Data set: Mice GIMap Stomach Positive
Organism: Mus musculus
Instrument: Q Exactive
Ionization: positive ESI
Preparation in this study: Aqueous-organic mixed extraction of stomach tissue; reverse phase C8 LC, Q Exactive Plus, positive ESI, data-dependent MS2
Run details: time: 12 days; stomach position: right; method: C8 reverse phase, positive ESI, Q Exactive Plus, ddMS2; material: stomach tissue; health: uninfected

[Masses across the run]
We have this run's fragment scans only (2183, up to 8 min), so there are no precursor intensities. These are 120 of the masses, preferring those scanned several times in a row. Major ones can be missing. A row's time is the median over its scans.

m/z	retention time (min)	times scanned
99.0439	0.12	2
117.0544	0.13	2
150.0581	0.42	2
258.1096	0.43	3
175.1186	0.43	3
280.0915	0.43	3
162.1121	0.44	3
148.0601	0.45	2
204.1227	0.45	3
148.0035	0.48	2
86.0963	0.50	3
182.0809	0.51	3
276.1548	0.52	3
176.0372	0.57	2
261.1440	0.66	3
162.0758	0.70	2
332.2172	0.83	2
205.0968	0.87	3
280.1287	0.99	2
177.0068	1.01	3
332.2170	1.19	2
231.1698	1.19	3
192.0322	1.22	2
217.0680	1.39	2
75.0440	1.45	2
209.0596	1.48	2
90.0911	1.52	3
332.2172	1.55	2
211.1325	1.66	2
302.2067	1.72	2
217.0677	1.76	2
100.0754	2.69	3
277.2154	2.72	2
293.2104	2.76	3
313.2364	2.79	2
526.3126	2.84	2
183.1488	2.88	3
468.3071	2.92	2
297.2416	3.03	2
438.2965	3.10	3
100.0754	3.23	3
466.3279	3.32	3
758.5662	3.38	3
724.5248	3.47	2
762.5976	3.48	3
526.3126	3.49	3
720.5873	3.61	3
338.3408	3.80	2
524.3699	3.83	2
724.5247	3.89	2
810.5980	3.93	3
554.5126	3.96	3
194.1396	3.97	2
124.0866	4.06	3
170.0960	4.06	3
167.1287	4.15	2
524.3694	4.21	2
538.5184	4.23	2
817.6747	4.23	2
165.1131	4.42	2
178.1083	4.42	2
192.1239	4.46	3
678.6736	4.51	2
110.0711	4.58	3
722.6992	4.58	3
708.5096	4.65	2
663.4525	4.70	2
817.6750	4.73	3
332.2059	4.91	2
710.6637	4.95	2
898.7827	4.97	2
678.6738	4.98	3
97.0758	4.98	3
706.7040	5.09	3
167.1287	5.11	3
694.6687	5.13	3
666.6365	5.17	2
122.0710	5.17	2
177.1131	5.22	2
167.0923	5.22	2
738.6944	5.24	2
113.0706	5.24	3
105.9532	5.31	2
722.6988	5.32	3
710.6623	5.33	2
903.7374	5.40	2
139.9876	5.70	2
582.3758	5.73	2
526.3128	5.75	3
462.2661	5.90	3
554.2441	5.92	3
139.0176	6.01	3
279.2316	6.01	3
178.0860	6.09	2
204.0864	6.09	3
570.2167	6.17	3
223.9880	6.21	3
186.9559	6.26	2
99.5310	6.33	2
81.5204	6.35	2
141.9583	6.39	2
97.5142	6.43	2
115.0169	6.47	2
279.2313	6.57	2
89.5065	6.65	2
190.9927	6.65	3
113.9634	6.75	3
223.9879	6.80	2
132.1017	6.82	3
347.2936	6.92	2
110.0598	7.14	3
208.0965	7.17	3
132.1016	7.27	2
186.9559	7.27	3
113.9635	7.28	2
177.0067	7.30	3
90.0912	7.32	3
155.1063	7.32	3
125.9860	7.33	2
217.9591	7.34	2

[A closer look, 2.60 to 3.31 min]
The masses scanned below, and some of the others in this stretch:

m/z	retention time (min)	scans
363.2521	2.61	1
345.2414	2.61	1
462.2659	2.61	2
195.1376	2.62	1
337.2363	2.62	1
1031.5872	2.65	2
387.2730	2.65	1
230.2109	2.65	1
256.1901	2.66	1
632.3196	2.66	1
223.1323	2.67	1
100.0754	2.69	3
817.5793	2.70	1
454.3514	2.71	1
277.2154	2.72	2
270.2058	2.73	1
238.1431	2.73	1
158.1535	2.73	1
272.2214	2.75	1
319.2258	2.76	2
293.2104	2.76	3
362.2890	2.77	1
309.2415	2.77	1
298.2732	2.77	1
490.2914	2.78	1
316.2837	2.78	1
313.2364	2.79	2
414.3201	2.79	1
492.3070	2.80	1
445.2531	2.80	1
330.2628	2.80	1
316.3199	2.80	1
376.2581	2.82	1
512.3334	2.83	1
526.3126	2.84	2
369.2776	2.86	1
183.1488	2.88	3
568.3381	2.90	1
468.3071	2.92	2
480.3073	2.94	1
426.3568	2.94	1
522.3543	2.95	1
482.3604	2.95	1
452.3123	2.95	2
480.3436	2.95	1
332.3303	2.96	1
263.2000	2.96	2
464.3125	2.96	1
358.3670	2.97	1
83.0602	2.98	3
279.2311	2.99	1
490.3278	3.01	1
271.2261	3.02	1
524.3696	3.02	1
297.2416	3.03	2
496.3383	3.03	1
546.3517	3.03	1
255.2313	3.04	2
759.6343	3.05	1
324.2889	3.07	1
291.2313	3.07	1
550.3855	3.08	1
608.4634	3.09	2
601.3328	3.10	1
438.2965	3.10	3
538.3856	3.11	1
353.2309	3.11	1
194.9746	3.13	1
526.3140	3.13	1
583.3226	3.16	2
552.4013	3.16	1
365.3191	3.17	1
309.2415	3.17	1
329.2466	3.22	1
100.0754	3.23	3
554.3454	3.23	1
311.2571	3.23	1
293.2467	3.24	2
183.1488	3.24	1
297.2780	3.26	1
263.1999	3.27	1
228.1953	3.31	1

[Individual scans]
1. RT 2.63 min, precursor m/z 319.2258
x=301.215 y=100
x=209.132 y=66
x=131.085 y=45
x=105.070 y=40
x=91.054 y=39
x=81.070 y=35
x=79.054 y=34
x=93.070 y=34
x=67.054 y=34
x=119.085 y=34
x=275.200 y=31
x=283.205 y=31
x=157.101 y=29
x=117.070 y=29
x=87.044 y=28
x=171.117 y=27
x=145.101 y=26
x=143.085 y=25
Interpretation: The ion is C20H31O3+. (p = 1.00).
Assigned peaks:
m/z 301.215 C20H29O2+
m/z 283.205 C20H27O+
m/z 275.200 C18H27O2+
m/z 171.117 C13H15+
m/z 157.101 C12H13+
m/z 145.101 C11H13+
m/z 143.085 C11H11+
m/z 131.085 C10H11+
m/z 119.085 C9H11+
m/z 117.070 C9H9+
m/z 105.070 C8H9+
m/z 93.070 C7H9+
m/z 91.054 C7H7+
m/z 87.044 C4H7O2+
m/z 81.070 C6H9+
m/z 79.054 C6H7+
m/z 67.054 C5H7+

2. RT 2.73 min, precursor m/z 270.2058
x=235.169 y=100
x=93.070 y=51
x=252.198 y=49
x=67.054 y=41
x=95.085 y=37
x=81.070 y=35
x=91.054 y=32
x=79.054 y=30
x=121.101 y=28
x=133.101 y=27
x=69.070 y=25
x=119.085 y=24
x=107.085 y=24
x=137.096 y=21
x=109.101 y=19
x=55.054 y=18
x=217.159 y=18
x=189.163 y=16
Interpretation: Likely formula C15H24O3 ([M+NH4]+, ion C15H28NO3+). (p = 0.96).
Assigned peaks:
m/z 235.169 C15H23O2+
m/z 217.159 C15H21O+
m/z 189.163 C14H21+
m/z 137.096 C9H13O+
m/z 133.101 C10H13+
m/z 121.101 C9H13+
m/z 119.085 C9H11+
m/z 109.101 C8H13+
m/z 107.085 C8H11+
m/z 95.085 C7H11+
m/z 93.070 C7H9+
m/z 91.054 C7H7+
m/z 81.070 C6H9+
m/z 79.054 C6H7+
m/z 69.070 C5H9+
m/z 67.054 C5H7+
m/z 55.054 C4H7+

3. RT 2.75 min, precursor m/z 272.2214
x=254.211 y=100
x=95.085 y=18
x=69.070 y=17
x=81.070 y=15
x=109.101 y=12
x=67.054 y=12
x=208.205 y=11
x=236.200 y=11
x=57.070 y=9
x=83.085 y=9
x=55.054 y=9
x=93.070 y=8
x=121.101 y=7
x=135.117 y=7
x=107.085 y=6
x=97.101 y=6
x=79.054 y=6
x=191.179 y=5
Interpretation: Likely formula C15H29NO3 ([M+H]+, ion C15H30NO3+). (p = 0.96).
Assigned peaks:
m/z 254.211 C15H28NO2+
m/z 236.200 C15H26NO+
m/z 208.205 C14H26N+
m/z 191.179 C14H23+
m/z 135.117 C10H15+
m/z 121.101 C9H13+
m/z 109.101 C8H13+
m/z 107.085 C8H11+
m/z 97.101 C7H13+
m/z 95.085 C7H11+
m/z 93.070 C7H9+
m/z 83.085 C6H11+
m/z 81.070 C6H9+
m/z 79.054 C6H7+
m/z 69.070 C5H9+
m/z 67.054 C5H7+
m/z 57.070 C4H9+
m/z 55.054 C4H7+
Structure candidates for C15H29NO3 [M+H]+, most likely first:
15-amino-15-oxopentadecanoic acid, NC(=O)CCCCCCCCCCCCCC(=O)O (in silico) 16%
other 84%

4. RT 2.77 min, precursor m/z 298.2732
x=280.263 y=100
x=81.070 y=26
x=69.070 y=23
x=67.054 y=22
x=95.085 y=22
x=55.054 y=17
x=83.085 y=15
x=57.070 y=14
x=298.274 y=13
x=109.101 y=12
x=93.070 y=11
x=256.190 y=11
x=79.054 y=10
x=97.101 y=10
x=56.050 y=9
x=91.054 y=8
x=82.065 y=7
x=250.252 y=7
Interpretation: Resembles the [M+H]+ spectrum of SPB 17:1;O2 (m/z 286.2741); the precursor differs by +C. Ion C18H36NO2+, neutral C18H35NO2. The link is tentative.
Assigned peaks:
m/z 298.274 C18H36NO2+ (precursor)
m/z 280.263 C18H34NO+
m/z 250.252 C17H32N+
m/z 109.101 C8H13+
m/z 97.101 C7H13+
m/z 95.085 C7H11+
m/z 93.070 C7H9+
m/z 91.054 C7H7+
m/z 83.085 C6H11+
m/z 82.065 C5H8N+
m/z 81.070 C6H9+
m/z 79.054 C6H7+
m/z 69.070 C5H9+
m/z 67.054 C5H7+
m/z 57.070 C4H9+
m/z 56.050 C3H6N+
m/z 55.054 C4H7+

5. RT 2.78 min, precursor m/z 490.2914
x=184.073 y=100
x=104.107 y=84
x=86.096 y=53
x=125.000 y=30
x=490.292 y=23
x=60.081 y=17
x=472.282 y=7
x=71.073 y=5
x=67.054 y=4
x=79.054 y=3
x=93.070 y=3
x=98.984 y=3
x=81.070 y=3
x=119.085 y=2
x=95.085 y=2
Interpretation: Level 3: LPC 16:3 | C24H44NO7P | [M+H]+.
Assigned peaks:
m/z 490.292 C24H45NO7P+ (precursor)
m/z 472.282 C24H43NO6P+
m/z 184.073 C5H15NO4P+
m/z 125.000 C2H6O4P+
m/z 104.107 C5H14NO+
m/z 86.096 C5H12N+
m/z 67.054 C5H7+
m/z 60.081 C3H10N+

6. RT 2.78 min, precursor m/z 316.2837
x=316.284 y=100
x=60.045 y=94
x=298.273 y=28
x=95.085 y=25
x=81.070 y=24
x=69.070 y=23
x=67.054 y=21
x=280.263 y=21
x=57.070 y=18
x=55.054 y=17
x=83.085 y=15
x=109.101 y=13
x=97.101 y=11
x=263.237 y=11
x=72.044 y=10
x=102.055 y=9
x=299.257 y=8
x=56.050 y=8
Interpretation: Likely formula C18H37NO3 ([M+H]+, ion C18H38NO3+). (p = 0.75).
Assigned peaks:
m/z 316.284 C18H38NO3+ (precursor)
m/z 299.257 C18H35O3+
m/z 298.273 C18H36NO2+
m/z 280.263 C18H34NO+
m/z 263.237 C18H31O+
m/z 109.101 C8H13+
m/z 102.055 C4H8NO2+
m/z 97.101 C7H13+
m/z 95.085 C7H11+
m/z 83.085 C6H11+
m/z 81.070 C6H9+
m/z 72.044 C3H6NO+
m/z 69.070 C5H9+
m/z 67.054 C5H7+
m/z 60.045 C2H6NO+
m/z 57.070 C4H9+
m/z 56.050 C3H6N+
m/z 55.054 C4H7+

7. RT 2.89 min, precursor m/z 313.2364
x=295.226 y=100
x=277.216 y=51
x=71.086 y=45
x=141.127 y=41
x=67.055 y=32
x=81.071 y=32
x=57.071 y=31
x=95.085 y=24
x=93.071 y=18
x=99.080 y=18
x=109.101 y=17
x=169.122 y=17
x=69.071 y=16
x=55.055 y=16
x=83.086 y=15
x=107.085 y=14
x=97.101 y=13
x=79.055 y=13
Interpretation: The ion is C18H33O4+. (p = 1.00).
Assigned peaks:
m/z 295.226 C18H31O3+
m/z 277.216 C18H29O2+
m/z 169.122 C10H17O2+
m/z 141.127 C9H17O+
m/z 109.101 C8H13+
m/z 107.085 C8H11+
m/z 99.080 C6H11O+
m/z 97.101 C7H13+
m/z 95.085 C7H11+
m/z 83.086 C6H11+
m/z 71.086 C5H11+

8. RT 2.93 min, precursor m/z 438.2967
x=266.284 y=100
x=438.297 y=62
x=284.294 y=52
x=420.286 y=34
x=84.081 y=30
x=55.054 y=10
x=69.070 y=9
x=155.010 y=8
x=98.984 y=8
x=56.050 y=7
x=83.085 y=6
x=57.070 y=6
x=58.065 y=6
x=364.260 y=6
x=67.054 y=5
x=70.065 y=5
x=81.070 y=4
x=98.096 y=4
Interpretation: Tentative: LPE O-16:1 (C21H44NO6P, [M+H]+). The chain is known only by its carbons and double bonds.
Assigned peaks:
m/z 438.297 C21H45NO6P+ (precursor)
m/z 420.286 C21H43NO5P+
m/z 364.260 C18H39NO4P+
m/z 284.294 C18H38NO+
m/z 266.284 C18H36N+
m/z 155.010 C3H8O5P+
m/z 98.984 H4O4P+
m/z 98.096 C6H12N+
m/z 84.081 C5H10N+
m/z 83.085 C6H11+
m/z 81.070 C6H9+

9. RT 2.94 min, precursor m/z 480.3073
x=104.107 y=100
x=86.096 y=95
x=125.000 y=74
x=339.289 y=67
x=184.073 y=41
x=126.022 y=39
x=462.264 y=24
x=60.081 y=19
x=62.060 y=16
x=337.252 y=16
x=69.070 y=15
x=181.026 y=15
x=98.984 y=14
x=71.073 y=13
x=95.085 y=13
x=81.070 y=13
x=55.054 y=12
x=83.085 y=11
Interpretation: The ion is C23H47NO7P+. (p = 1.00).
Assigned peaks:
m/z 339.289 C21H39O3+
m/z 184.073 C5H15NO4P+
m/z 181.026 C5H10O5P+
m/z 125.000 C2H6O4P+
m/z 104.107 C5H14NO+
m/z 98.984 H4O4P+
m/z 95.085 C7H11+
m/z 86.096 C5H12N+
m/z 83.085 C6H11+
m/z 81.070 C6H9+
m/z 69.070 C5H9+
m/z 62.060 C2H8NO+
m/z 60.081 C3H10N+
m/z 55.054 C4H7+

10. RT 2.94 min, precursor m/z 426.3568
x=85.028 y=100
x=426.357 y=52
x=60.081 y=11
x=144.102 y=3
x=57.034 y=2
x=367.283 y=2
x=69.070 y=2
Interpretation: The ion is C25H48NO4+. (p = 1.00). Likely class: Fatty Acyls.
Assigned peaks:
m/z 426.357 C25H48NO4+ (precursor)
m/z 85.028 C4H5O2+
m/z 60.081 C3H10N+

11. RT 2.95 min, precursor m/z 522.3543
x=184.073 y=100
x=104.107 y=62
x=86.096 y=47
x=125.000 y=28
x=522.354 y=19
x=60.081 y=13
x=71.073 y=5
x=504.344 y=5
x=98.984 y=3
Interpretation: LPC 18:1, C26H52NO7P, [M+H]+; lysophosphatidylcholine by its class-specific fragments.
Assigned peaks:
m/z 522.354 C26H53NO7P+ (precursor)
m/z 504.344 C26H51NO6P+
m/z 184.073 C5H15NO4P+
m/z 125.000 C2H6O4P+
m/z 104.107 C5H14NO+
m/z 86.096 C5H12N+
m/z 60.081 C3H10N+

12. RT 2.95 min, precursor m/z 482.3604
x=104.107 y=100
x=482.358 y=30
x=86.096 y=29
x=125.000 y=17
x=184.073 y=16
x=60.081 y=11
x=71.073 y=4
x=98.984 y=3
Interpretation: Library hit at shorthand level: LPC O-16:0 | C24H52NO6P | [M+H]+.
Assigned peaks:
m/z 482.358 C24H53NO6P+ (precursor)
m/z 184.073 C5H15NO4P+
m/z 125.000 C2H6O4P+
m/z 104.107 C5H14NO+
m/z 86.096 C5H12N+
m/z 60.081 C3H10N+

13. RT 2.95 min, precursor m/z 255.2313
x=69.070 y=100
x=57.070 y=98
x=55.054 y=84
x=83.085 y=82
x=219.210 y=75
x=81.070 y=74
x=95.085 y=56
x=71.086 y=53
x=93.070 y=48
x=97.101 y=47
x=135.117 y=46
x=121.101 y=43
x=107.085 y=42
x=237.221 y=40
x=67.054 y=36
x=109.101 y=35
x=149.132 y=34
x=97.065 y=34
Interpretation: The ion is C16H31O2+. (p = 1.00). Likely class: Fatty Acyls.
Assigned peaks:
m/z 237.221 C16H29O+
m/z 219.210 C16H27+
m/z 135.117 C10H15+
m/z 121.101 C9H13+
m/z 109.101 C8H13+
m/z 107.085 C8H11+
m/z 97.101 C7H13+
m/z 97.065 C6H9O+
m/z 95.085 C7H11+
m/z 93.070 C7H9+
m/z 83.085 C6H11+
m/z 81.070 C6H9+
m/z 71.086 C5H11+
m/z 69.070 C5H9+
m/z 67.054 C5H7+
m/z 57.070 C4H9+
m/z 55.054 C4H7+

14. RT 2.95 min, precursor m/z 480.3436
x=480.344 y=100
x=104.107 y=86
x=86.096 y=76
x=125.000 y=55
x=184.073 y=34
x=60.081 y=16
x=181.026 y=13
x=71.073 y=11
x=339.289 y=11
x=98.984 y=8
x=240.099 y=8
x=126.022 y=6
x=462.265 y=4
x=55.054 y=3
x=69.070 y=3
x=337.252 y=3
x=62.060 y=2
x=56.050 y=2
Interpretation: The ion is C24H51NO6P+. (p = 1.00). Likely class: Glycerophospholipids.
Assigned peaks:
m/z 480.344 C24H51NO6P+ (precursor)
m/z 339.289 C21H39O3+
m/z 240.099 C8H19NO5P+
m/z 184.073 C5H15NO4P+
m/z 181.026 C5H10O5P+
m/z 125.000 C2H6O4P+
m/z 104.107 C5H14NO+
m/z 98.984 H4O4P+
m/z 86.096 C5H12N+
m/z 60.081 C3H10N+

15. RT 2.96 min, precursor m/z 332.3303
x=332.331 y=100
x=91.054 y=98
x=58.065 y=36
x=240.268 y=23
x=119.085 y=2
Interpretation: The ion is C23H42N+. (p = 1.00).
Assigned peaks:
m/z 332.331 C23H42N+ (precursor)
m/z 240.268 C16H34N+
m/z 91.054 C7H7+
m/z 58.065 C3H8N+

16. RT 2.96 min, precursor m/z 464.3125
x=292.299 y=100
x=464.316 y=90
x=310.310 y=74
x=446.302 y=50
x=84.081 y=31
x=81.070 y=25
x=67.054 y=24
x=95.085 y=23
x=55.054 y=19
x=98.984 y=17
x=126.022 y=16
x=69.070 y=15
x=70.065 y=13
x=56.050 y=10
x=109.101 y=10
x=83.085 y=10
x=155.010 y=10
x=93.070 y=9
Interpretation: Tentative: LPE O-18:2 (C23H46NO6P, [M+H]+). Compound class: ether lysophosphatidylethanolamine.
Assigned peaks:
m/z 464.316 C23H47NO6P+ (precursor)
m/z 446.302 C23H45NO5P+
m/z 310.310 C20H40NO+
m/z 292.299 C20H38N+
m/z 155.010 C3H8O5P+
m/z 109.101 C8H13+
m/z 98.984 H4O4P+
m/z 95.085 C7H11+
m/z 93.070 C7H9+
m/z 84.081 C5H10N+
m/z 83.085 C6H11+
m/z 81.070 C6H9+
m/z 70.065 C4H8N+

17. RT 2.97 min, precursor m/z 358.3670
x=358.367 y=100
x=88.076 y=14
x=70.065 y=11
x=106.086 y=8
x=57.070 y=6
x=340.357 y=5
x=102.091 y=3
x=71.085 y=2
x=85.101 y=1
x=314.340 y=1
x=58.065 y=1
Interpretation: The ion is C22H48NO2+. (p = 1.00).
Assigned peaks:
m/z 358.367 C22H48NO2+ (precursor)
m/z 340.357 C22H46NO+
m/z 85.101 C6H13+
m/z 71.085 C5H11+
m/z 57.070 C4H9+

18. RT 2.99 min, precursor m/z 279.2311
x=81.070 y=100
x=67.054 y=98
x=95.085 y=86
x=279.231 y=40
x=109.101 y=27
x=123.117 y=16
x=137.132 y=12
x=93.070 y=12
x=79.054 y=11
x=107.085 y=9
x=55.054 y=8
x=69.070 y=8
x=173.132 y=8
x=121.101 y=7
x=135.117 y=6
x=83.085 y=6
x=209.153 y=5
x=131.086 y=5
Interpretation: The ion is C18H31O2+. (p = 1.00). Likely class: Fatty Acyls.
Assigned peaks:
m/z 279.231 C18H31O2+ (precursor)
m/z 209.153 C13H21O2+
m/z 137.132 C10H17+
m/z 135.117 C10H15+
m/z 131.086 C10H11+
m/z 123.117 C9H15+
m/z 121.101 C9H13+
m/z 109.101 C8H13+
m/z 107.085 C8H11+
m/z 95.085 C7H11+
m/z 93.070 C7H9+
m/z 83.085 C6H11+
m/z 81.070 C6H9+
m/z 79.054 C6H7+
m/z 69.070 C5H9+
m/z 67.054 C5H7+
m/z 55.054 C4H7+

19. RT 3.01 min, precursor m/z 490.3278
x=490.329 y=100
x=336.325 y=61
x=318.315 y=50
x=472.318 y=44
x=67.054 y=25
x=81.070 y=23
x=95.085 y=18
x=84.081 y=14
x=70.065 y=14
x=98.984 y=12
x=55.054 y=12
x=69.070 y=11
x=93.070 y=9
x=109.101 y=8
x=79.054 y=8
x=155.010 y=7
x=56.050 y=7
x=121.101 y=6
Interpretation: Likely formula C25H48NO6P ([M+H]+, ion C25H49NO6P+). (p = 0.92).
Assigned peaks:
m/z 490.329 C25H49NO6P+ (precursor)
m/z 472.318 C25H47NO5P+
m/z 336.325 C22H42NO+
m/z 318.315 C22H40N+
m/z 155.010 C3H8O5P+
m/z 121.101 C9H13+
m/z 109.101 C8H13+
m/z 98.984 H4O4P+
m/z 95.085 C7H11+
m/z 93.070 C7H9+
m/z 84.081 C5H10N+
m/z 81.070 C6H9+
m/z 79.054 C6H7+
m/z 70.065 C4H8N+
m/z 69.070 C5H9+
m/z 67.054 C5H7+
m/z 56.050 C3H6N+
m/z 55.054 C4H7+
Structure candidates for C25H48NO6P [M+H]+, most likely first:
CCCCCC=CCC=CCC=CCCCCCCCNCCOP(=O)(O)OCC(O)CO (in silico) 6%
other 94%

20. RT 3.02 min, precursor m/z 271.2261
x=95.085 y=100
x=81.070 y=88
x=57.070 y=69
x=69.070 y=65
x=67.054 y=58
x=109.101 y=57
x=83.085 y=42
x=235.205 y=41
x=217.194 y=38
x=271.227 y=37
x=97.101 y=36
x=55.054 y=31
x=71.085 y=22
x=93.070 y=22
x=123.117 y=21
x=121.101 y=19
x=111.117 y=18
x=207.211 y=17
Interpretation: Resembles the [M+H]+ spectrum of FA 18:2;O (m/z 297.2424); the precursor differs by -C2H2. Likely C16H30O3, observed as [M+H]+. Suggests C2H2 fewer. The link is tentative.
Assigned peaks:
m/z 271.227 C16H31O3+ (precursor)
m/z 235.205 C16H27O+
m/z 217.194 C16H25+
m/z 123.117 C9H15+
m/z 121.101 C9H13+
m/z 111.117 C8H15+
m/z 109.101 C8H13+
m/z 97.101 C7H13+
m/z 95.085 C7H11+
m/z 93.070 C7H9+
m/z 83.085 C6H11+
m/z 81.070 C6H9+
m/z 71.085 C5H11+
m/z 69.070 C5H9+
m/z 67.054 C5H7+
m/z 57.070 C4H9+
m/z 55.054 C4H7+

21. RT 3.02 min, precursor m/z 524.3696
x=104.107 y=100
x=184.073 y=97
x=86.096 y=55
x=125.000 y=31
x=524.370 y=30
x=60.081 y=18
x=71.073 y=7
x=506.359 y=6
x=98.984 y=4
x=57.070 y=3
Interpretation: Fragments are those of a lysophosphatidylcholine. Mass fits LPC 18:0, C26H54NO7P, as [M+H]+. Branching and the place of the chain on the backbone are not determined.
Assigned peaks:
m/z 524.370 C26H55NO7P+ (precursor)
m/z 506.359 C26H53NO6P+
m/z 184.073 C5H15NO4P+
m/z 125.000 C2H6O4P+
m/z 104.107 C5H14NO+
m/z 86.096 C5H12N+
m/z 60.081 C3H10N+

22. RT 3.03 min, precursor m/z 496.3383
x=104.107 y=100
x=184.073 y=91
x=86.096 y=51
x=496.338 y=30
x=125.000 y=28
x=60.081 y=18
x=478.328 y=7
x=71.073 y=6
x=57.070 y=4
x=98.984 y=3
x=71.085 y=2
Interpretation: Lipid: LPC 16:0 (C24H50NO7P, [M+H]+). The spectrum gives chain length, not branching or attachment site.
Assigned peaks:
m/z 496.338 C24H51NO7P+ (precursor)
m/z 478.328 C24H49NO6P+
m/z 184.073 C5H15NO4P+
m/z 125.000 C2H6O4P+
m/z 104.107 C5H14NO+
m/z 86.096 C5H12N+
m/z 60.081 C3H10N+

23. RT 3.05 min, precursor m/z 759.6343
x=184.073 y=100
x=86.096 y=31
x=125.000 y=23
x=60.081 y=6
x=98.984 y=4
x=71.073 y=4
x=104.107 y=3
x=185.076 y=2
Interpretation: Lipid: SM 38:1;O2 (C43H87N2O6P, [M+H]+). Sum composition; the individual chains are not resolved.
Assigned peaks:
m/z 184.073 C5H15NO4P+
m/z 125.000 C2H6O4P+
m/z 86.096 C5H12N+
m/z 60.081 C3H10N+

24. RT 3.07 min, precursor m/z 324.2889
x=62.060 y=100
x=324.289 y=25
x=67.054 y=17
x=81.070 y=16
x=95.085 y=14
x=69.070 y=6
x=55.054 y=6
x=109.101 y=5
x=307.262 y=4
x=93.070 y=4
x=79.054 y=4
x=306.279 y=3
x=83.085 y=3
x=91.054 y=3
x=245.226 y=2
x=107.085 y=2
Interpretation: Lipid NAE 18:2 (C20H37NO2, [M+H]+); chains and positions are not fixed. (p = 0.99).
Assigned peaks:
m/z 324.289 C20H38NO2+ (precursor)
m/z 307.262 C20H35O2+
m/z 109.101 C8H13+
m/z 95.085 C7H11+
m/z 81.070 C6H9+
m/z 69.070 C5H9+
m/z 67.054 C5H7+
m/z 62.060 C2H8NO+
m/z 55.054 C4H7+

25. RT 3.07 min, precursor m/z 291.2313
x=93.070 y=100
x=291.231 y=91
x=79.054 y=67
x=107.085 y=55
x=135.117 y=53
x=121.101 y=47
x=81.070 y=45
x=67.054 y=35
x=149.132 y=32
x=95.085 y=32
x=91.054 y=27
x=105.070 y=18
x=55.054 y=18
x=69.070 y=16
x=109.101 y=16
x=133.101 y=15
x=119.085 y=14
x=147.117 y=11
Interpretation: The ion is C19H31O2+. (p = 1.00). Likely class: Fatty Acyls.
Assigned peaks:
m/z 291.231 C19H31O2+ (precursor)
m/z 149.132 C11H17+
m/z 147.117 C11H15+
m/z 135.117 C10H15+
m/z 133.101 C10H13+
m/z 121.101 C9H13+
m/z 119.085 C9H11+
m/z 109.101 C8H13+
m/z 107.085 C8H11+
m/z 105.070 C8H9+
m/z 95.085 C7H11+
m/z 93.070 C7H9+
m/z 91.054 C7H7+
m/z 81.070 C6H9+
m/z 79.054 C6H7+
m/z 69.070 C5H9+
m/z 67.054 C5H7+
m/z 55.054 C4H7+

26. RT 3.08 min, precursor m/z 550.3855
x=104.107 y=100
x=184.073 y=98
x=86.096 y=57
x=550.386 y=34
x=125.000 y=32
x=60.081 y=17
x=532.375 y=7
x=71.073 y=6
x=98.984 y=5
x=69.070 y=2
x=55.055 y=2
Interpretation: LPC 20:1, C28H56NO7P, [M+H]+; lysophosphatidylcholine by its class-specific fragments.
Assigned peaks:
m/z 550.386 C28H57NO7P+ (precursor)
m/z 532.375 C28H55NO6P+
m/z 184.073 C5H15NO4P+
m/z 125.000 C2H6O4P+
m/z 104.107 C5H14NO+
m/z 98.984 H4O4P+
m/z 86.096 C5H12N+
m/z 60.081 C3H10N+

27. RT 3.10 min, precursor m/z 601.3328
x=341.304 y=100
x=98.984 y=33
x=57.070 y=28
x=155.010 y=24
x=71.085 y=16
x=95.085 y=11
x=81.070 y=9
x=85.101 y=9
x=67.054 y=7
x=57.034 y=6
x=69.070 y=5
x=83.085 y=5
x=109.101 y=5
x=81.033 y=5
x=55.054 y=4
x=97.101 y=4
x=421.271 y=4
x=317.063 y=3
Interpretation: Lipid LPI 18:0 (C27H53O12P, [M+H]+); chains and positions are not fixed. (p = 0.95).
Assigned peaks:
m/z 421.271 C21H42O6P+
m/z 341.304 C21H41O3+
m/z 155.010 C3H8O5P+
m/z 109.101 C8H13+
m/z 98.984 H4O4P+
m/z 97.101 C7H13+
m/z 95.085 C7H11+
m/z 85.101 C6H13+
m/z 83.085 C6H11+
m/z 81.070 C6H9+
m/z 81.033 C5H5O+
m/z 71.085 C5H11+
m/z 69.070 C5H9+
m/z 67.054 C5H7+
m/z 57.070 C4H9+
m/z 57.034 C3H5O+
m/z 55.054 C4H7+

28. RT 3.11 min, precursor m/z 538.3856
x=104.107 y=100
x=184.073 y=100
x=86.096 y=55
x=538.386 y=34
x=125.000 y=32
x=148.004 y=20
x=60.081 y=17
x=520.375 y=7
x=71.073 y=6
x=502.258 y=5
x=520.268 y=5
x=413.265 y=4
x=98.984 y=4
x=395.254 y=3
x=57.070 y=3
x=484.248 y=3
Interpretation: Fragments are those of a lysophosphatidylcholine. Mass fits LPC 19:0, C27H56NO7P, as [M+H]+.
Assigned peaks:
m/z 538.386 C27H57NO7P+ (precursor)
m/z 520.375 C27H55NO6P+
m/z 413.265 C19H42O7P+
m/z 184.073 C5H15NO4P+
m/z 125.000 C2H6O4P+
m/z 104.107 C5H14NO+
m/z 98.984 H4O4P+
m/z 86.096 C5H12N+
m/z 60.081 C3H10N+

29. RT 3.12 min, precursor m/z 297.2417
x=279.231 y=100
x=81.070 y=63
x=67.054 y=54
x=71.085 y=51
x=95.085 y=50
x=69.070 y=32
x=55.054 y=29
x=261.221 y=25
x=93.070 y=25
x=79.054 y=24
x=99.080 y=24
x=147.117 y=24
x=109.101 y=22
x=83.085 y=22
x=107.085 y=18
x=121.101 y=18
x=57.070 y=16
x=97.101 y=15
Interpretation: Tentatively the lipid FA 18:2;O (C18H32O3, [M+H]+). (p = 0.59).
Assigned peaks:
m/z 279.231 C18H31O2+
m/z 261.221 C18H29O+
m/z 147.117 C11H15+
m/z 121.101 C9H13+
m/z 109.101 C8H13+
m/z 107.085 C8H11+
m/z 99.080 C6H11O+
m/z 97.101 C7H13+
m/z 95.085 C7H11+
m/z 93.070 C7H9+
m/z 83.085 C6H11+
m/z 81.070 C6H9+
m/z 79.054 C6H7+
m/z 71.085 C5H11+
m/z 69.070 C5H9+
m/z 67.054 C5H7+
m/z 57.070 C4H9+
m/z 55.054 C4H7+

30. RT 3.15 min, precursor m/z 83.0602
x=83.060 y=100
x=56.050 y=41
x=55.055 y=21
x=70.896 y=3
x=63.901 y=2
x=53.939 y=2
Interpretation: Likely formula C4H6N2 ([M+H]+, ion C4H7N2+). (p = 0.98).
Assigned peaks:
m/z 83.060 C4H7N2+ (precursor)
m/z 56.050 C3H6N+
Structure candidates for C4H6N2 [M+H]+, most likely first:
Fomepizole, Cc1cn[nH]c1 31%
4-methylimidazole, Cc1cnc[nH]1 7%
1-Methylimidazole, Cn1ccnc1 6%
other 56%

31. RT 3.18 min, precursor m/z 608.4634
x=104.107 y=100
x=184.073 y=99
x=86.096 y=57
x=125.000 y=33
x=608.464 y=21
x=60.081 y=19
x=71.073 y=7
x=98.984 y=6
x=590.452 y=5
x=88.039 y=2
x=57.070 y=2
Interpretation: [M+H]+ of LPC 24:0, C32H66NO7P (rule-based lipid annotation). Branching and the place of the chain on the backbone are not determined.
Assigned peaks:
m/z 608.464 C32H67NO7P+ (precursor)
m/z 590.452 C32H65NO6P+
m/z 184.073 C5H15NO4P+
m/z 125.000 C2H6O4P+
m/z 104.107 C5H14NO+
m/z 98.984 H4O4P+
m/z 86.096 C5H12N+
m/z 60.081 C3H10N+

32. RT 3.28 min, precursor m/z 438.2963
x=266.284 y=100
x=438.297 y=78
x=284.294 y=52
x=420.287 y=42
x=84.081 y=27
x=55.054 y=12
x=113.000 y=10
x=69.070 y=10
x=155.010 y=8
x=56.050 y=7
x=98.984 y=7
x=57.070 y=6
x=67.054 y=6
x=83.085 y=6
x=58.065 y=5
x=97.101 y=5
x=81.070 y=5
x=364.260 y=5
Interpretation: [M+H]+ of C21H44NO6P. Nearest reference: LPE O-16:1; the fit is partial. Belongs to ether lysophosphatidylethanolamine.
Assigned peaks:
m/z 438.297 C21H45NO6P+ (precursor)
m/z 420.287 C21H43NO5P+
m/z 364.260 C18H39NO4P+
m/z 284.294 C18H38NO+
m/z 266.284 C18H36N+
m/z 155.010 C3H8O5P+
m/z 98.984 H4O4P+
m/z 97.101 C7H13+
m/z 84.081 C5H10N+
m/z 83.085 C6H11+
m/z 81.070 C6H9+

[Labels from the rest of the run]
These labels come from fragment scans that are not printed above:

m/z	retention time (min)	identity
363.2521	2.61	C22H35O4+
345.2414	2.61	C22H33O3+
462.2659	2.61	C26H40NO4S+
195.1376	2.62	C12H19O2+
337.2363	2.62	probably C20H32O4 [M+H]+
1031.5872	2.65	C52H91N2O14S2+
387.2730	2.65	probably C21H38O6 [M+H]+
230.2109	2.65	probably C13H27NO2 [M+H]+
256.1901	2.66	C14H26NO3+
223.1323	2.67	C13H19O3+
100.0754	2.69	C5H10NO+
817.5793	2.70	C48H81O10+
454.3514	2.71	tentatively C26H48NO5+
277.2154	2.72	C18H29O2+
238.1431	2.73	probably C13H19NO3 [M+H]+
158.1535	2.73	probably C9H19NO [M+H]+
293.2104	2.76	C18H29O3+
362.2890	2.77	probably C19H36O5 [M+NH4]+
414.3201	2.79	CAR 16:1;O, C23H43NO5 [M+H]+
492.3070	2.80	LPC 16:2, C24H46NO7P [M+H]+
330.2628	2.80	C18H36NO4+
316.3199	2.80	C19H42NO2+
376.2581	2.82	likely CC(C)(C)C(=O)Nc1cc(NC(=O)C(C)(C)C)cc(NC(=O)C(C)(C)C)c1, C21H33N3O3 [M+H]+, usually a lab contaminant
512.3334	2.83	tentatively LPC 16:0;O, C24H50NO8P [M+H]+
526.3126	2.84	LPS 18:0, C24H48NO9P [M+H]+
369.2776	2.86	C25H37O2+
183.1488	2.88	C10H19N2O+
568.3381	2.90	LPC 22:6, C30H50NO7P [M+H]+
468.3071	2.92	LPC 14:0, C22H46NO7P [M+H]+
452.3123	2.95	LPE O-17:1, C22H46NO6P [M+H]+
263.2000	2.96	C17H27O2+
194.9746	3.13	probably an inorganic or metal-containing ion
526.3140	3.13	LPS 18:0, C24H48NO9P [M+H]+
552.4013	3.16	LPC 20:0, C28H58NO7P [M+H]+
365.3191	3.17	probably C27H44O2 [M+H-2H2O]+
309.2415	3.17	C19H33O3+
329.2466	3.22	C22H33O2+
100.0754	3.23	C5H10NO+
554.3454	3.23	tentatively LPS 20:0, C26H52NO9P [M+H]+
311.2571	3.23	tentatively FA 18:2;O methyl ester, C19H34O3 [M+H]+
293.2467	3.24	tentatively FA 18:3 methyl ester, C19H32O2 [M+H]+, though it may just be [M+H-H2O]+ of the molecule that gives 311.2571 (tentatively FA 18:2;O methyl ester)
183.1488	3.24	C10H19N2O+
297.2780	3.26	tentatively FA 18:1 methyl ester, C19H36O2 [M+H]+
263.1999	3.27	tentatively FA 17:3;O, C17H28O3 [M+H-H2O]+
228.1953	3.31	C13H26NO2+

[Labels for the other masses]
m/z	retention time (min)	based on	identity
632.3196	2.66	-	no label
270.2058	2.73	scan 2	probably C15H24O3 [M+NH4]+
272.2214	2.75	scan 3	probably C15H29NO3 [M+H]+
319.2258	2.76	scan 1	C20H31O3+
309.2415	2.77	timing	probably [M+H-2H2O]+ of the molecule that gives 362.2890 (C19H36O5)
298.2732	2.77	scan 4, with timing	probably [M+H-H2O]+ of the molecule that gives 316.2837 (C18H37NO3)
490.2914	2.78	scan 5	LPC 16:3, C24H44NO7P [M+H]+
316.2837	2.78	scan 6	probably C18H37NO3 [M+H]+
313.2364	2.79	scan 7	C18H33O4+
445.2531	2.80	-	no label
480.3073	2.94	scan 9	C23H47NO7P+
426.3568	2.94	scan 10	C25H48NO4+
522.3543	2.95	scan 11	LPC 18:1, C26H52NO7P [M+H]+
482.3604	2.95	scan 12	putatively LPC O-16:0, C24H52NO6P [M+H]+
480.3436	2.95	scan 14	C24H51NO6P+
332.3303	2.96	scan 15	C23H42N+
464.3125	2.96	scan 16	tentatively LPE O-18:2 or an isomer, C23H46NO6P [M+H]+
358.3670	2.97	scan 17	C22H48NO2+
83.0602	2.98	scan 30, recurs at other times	probably C4H6N2 [M+H]+ (perhaps background, or a peak's tail)
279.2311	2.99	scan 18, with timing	probably [M+H-H2O]+ of the molecule that gives 297.2416 (tentatively FA 18:2;O)
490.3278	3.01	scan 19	probably C25H48NO6P [M+H]+
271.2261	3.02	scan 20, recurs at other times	probably C16H30O3 [M+H]+ (perhaps background, or a peak's tail)
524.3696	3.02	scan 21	LPC 18:0, C26H54NO7P [M+H]+
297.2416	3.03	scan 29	tentatively FA 18:2;O, C18H32O3 [M+H]+
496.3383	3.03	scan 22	LPC 16:0, C24H50NO7P [M+H]+
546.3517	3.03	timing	probably [M+Na]+ of the molecule that gives 524.3696 (LPC 18:0)
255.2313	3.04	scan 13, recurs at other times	C16H31O2+ (perhaps background, or a peak's tail)
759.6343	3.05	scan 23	SM 38:1;O2, C43H87N2O6P [M+H]+
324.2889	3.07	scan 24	NAE 18:2, C20H37NO2 [M+H]+
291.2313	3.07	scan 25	C19H31O2+
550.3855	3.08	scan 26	LPC 20:1, C28H56NO7P [M+H]+
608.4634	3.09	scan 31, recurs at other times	LPC 24:0, C32H66NO7P [M+H]+ (perhaps background, or a peak's tail)
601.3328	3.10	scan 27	LPI 18:0, C27H53O12P [M+H]+
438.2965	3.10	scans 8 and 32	tentatively LPE O-16:1 or an isomer, C21H44NO6P [M+H]+
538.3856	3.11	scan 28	LPC 19:0, C27H56NO7P [M+H]+
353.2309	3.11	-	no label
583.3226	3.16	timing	probably [M+H-H2O]+ of the molecule that gives 601.3328 (LPI 18:0)

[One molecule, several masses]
- At 2.77 min, 2 masses probably come from one molecule, C19H36O5: 362.2890 [M+NH4]+ and 309.2415 [M+H-2H2O]+.
- At 2.78 min, 2 masses probably come from one molecule, C18H37NO3: 316.2837 [M+H]+ and 298.2732 [M+H-H2O]+.
- At 3.02 min, 2 masses probably come from one molecule, LPC 18:0 (C26H54NO7P): 524.3696 [M+H]+ and 546.3517 [M+Na]+.
- At 3.03 min, 2 masses probably come from one molecule, tentatively FA 18:2;O (C18H32O3): 297.2416 [M+H]+ and 279.2311 [M+H-H2O]+.
- At 3.10 min, 2 masses probably come from one molecule, LPI 18:0 (C27H53O12P): 601.3328 [M+H]+ and 583.3226 [M+H-H2O]+.